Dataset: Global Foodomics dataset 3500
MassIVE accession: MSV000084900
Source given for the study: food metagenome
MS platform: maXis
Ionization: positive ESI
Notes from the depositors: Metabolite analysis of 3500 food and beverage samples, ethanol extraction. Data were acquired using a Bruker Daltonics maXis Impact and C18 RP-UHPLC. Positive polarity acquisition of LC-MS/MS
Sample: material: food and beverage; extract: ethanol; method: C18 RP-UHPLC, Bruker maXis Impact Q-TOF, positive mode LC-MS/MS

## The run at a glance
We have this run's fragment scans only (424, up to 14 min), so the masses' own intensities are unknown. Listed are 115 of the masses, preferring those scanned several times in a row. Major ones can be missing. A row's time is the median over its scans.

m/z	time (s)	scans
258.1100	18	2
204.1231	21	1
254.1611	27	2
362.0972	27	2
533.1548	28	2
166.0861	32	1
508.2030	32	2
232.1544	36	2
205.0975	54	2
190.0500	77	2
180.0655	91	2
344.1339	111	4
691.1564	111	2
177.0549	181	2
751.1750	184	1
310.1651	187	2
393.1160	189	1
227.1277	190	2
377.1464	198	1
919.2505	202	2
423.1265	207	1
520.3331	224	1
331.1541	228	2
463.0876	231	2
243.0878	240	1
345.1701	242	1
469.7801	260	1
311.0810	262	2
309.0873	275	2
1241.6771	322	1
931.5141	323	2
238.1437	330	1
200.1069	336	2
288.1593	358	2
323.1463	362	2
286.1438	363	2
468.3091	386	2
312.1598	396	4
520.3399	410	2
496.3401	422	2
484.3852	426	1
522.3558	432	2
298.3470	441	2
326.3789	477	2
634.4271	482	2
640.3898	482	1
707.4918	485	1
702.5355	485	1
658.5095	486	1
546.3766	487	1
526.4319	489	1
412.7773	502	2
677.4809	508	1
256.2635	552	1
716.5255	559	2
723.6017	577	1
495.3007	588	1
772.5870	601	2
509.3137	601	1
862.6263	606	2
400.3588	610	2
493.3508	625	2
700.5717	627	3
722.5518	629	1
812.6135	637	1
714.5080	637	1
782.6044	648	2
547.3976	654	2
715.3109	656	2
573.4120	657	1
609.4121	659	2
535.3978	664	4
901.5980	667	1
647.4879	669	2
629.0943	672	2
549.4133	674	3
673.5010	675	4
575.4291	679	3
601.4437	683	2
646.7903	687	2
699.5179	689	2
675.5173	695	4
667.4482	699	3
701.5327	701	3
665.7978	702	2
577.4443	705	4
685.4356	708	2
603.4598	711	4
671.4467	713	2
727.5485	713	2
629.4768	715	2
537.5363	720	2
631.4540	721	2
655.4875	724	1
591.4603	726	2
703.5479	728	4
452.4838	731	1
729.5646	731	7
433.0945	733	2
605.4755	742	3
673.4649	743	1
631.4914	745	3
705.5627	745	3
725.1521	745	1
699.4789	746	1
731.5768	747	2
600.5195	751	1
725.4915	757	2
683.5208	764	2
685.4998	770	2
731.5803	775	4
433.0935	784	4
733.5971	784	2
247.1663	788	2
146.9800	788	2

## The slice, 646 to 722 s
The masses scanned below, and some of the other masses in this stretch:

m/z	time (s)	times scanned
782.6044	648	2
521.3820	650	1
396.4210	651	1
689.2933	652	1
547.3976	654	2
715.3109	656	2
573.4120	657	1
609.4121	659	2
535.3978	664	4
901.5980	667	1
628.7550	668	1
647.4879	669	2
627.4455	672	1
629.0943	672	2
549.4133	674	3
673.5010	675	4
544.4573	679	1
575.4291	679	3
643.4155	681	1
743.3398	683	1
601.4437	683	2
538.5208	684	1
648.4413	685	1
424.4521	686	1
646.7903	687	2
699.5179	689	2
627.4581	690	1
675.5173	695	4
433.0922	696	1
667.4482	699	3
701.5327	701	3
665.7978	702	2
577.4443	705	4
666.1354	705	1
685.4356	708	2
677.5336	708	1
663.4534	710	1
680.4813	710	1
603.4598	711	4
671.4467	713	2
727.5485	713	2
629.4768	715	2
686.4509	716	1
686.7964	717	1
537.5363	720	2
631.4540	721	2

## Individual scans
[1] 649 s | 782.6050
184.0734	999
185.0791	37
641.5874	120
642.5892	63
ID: Tentative composition C45H85NO7P+.

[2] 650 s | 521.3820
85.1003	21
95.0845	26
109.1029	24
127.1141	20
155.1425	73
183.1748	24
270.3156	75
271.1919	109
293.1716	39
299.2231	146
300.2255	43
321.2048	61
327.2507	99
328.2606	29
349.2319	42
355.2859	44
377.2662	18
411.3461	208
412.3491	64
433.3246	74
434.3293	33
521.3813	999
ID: Tentative composition C29H54NaO6+. This scan alone may not settle the call.

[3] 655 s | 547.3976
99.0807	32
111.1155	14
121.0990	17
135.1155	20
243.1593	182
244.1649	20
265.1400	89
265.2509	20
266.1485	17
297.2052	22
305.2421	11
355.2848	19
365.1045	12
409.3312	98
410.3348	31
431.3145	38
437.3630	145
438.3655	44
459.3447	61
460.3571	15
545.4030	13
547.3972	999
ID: Tentative composition C31H56NaO6+.

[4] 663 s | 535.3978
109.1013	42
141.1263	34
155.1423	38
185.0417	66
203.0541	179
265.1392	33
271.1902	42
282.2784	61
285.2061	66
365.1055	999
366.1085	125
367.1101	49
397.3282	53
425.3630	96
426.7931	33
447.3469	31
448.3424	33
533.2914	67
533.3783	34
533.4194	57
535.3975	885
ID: Composition C30H56NaO6+; not identified further. This scan alone may not settle the call.

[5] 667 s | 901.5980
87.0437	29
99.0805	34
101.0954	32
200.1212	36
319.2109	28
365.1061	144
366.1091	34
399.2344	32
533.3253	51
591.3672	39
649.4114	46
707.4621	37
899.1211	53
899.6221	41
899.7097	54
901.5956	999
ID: Fragments with one fitting formula: 99.0805 C6H11O+, 87.0437 C4H7O2+.

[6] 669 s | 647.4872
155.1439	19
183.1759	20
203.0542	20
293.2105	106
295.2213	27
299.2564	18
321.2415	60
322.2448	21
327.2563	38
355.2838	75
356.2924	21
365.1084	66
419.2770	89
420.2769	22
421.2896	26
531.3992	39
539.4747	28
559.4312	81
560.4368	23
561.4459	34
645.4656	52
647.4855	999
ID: Tentative composition C37H68NaO7+.

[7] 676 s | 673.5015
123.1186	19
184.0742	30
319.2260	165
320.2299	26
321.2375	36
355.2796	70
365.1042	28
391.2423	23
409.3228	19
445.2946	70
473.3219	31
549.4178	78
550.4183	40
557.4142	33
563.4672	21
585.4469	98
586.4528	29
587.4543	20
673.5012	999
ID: Tentative composition C39H70NaO7+. This scan alone may not settle the call.

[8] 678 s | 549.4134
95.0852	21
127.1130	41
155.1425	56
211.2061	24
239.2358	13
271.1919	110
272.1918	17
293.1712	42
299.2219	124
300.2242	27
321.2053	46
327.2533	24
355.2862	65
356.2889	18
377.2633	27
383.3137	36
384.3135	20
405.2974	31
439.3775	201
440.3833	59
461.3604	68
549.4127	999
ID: Tentative composition C31H58NaO6+.

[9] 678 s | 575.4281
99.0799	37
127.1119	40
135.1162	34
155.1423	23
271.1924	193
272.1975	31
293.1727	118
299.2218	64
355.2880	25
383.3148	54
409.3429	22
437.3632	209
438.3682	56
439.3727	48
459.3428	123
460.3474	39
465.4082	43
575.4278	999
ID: Likely formula C33H60O6 ([M+Na]+, ion C33H60NaO6+). Likely class: Glycerolipids.

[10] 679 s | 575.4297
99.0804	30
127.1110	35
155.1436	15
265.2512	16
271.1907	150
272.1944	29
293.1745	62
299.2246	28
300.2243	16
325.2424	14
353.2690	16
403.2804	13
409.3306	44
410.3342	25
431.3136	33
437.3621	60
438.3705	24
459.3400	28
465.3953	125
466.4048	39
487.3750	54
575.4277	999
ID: Likely formula C33H60O6 ([M+Na]+, ion C33H60NaO6+). Likely class: Glycerolipids.

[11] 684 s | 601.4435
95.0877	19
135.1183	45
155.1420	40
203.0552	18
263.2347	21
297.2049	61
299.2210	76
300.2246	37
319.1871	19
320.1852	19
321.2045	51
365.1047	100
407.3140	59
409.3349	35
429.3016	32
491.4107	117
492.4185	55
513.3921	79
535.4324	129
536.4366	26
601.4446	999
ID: Tentative composition C35H62NaO6+.

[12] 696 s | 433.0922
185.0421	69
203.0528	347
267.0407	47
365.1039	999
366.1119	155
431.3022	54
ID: Candidate ion formulas, none certain: C19H22NaO8S+ 0.39.

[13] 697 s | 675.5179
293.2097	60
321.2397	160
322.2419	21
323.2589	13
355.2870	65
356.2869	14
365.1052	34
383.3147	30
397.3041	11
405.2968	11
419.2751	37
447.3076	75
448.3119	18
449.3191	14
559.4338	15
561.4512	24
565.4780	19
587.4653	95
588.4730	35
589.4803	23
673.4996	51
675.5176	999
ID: Tentative composition C39H72NaO7+.

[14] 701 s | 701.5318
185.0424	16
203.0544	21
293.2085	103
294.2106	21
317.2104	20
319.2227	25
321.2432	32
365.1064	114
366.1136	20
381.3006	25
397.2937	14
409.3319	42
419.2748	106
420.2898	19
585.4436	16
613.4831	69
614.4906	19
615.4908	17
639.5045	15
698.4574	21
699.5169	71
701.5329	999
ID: Tentative composition C41H74NaO7+.

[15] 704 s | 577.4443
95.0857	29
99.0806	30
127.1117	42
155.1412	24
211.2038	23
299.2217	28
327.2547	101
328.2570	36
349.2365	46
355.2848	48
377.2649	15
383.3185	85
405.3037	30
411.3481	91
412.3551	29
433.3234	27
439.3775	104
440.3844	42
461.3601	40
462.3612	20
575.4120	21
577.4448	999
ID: Tentative composition C33H62NaO6+.

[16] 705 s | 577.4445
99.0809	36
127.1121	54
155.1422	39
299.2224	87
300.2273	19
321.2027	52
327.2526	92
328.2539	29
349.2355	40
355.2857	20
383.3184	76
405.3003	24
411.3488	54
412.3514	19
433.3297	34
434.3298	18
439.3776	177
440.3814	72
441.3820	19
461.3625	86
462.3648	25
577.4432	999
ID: Tentative composition C33H62NaO6+.

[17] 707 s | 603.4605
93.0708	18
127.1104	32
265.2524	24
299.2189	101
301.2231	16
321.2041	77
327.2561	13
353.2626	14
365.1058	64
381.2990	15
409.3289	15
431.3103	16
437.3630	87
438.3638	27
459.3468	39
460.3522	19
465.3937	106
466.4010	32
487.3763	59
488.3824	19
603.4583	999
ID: Tentative composition C35H64NaO6+.

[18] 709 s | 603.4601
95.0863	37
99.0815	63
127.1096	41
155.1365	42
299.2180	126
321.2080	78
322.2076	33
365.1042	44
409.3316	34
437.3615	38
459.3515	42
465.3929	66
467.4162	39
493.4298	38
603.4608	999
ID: Composition C35H64NaO6+; not identified further. This scan alone may not settle the call.

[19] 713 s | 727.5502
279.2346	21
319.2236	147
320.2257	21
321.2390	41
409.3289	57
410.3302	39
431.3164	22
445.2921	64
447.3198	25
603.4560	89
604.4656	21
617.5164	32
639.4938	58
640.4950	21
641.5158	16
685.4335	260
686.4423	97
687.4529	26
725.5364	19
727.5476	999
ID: Tentative composition C43H76NaO7+.

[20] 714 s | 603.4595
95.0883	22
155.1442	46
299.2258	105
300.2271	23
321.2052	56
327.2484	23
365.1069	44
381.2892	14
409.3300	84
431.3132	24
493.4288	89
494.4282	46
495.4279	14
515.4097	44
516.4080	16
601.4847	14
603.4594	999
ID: Composition C35H64NaO6+; not identified further. This scan alone may not settle the call.

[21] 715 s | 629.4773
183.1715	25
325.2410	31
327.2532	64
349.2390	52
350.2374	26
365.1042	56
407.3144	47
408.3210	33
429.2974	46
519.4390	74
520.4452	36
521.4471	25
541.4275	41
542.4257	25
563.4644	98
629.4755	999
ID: Tentative composition C37H66NaO6+.

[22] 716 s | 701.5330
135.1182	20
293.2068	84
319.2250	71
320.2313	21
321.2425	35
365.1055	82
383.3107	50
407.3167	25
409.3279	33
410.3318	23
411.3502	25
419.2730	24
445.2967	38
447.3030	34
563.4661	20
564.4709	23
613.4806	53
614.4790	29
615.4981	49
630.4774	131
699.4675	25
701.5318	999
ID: Tentative composition C41H74NaO7+. This scan alone may not settle the call.

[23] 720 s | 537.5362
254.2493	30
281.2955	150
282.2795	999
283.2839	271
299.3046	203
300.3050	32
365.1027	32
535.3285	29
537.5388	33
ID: Tentatively N-[2-(hexadecanoylamino)ethyl]hexadecanamide, CCCCCCCCCCCCCCCC(=O)NCCNC(=O)CCCCCCCCCCCCCCC or a related isomer (C34H68N2O2, [M+H]+). Likely class: Fatty Acyls.

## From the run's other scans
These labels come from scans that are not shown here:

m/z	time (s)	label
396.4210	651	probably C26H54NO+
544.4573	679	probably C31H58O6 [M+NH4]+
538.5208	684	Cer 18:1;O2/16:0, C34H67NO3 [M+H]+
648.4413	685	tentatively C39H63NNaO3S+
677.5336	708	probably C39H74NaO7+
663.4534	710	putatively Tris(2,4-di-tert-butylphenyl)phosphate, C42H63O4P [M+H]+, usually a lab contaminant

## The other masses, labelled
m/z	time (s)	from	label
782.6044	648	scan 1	tentatively C45H85NO7P+
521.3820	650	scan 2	tentatively C29H54NaO6+
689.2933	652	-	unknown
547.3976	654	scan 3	tentatively C31H56NaO6+
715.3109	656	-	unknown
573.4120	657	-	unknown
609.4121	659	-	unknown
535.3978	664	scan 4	probably C30H56NaO6+
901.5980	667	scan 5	unknown
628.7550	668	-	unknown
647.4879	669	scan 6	tentatively C37H68NaO7+
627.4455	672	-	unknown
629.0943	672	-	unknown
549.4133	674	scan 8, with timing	probably [M+Na]+ of the molecule that gives 544.4573 (C31H58O6)
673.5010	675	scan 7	tentatively C39H70NaO7+
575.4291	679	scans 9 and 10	probably C33H60O6 [M+Na]+
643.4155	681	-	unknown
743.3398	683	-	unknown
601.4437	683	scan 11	tentatively C35H62NaO6+
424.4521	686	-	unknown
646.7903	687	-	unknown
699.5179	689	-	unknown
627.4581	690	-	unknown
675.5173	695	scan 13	tentatively C39H72NaO7+
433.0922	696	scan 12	unknown
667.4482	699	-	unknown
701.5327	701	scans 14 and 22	tentatively C41H74NaO7+
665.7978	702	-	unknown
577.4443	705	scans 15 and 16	tentatively C33H62NaO6+
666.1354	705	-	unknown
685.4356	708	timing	probably [M+Na]+ of the molecule that gives 663.4534 (putatively Tris(2,4-di-tert-butylphenyl)phosphate), usually a lab contaminant
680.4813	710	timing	probably [M+NH4]+ of the molecule that gives 663.4534 (putatively Tris(2,4-di-tert-butylphenyl)phosphate), usually a lab contaminant
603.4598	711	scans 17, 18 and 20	tentatively C35H64NaO6+
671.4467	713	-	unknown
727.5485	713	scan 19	tentatively C43H76NaO7+
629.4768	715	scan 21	tentatively C37H66NaO6+
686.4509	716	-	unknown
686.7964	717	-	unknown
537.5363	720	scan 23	tentatively N-[2-(hexadecanoylamino)ethyl]hexadecanamide or an isomer, C34H68N2O2 [M+H]+, usually a lab contaminant
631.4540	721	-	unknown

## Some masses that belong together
- At 679 s, 2 masses probably come from one molecule, C31H58O6: 544.4573 [M+NH4]+ and 549.4133 [M+Na]+.
- At 710 s, 3 masses probably come from one molecule, putatively Tris(2,4-di-tert-butylphenyl)phosphate (C42H63O4P), usually a lab contaminant: 663.4534 [M+H]+, 685.4356 [M+Na]+ and 680.4813 [M+NH4]+.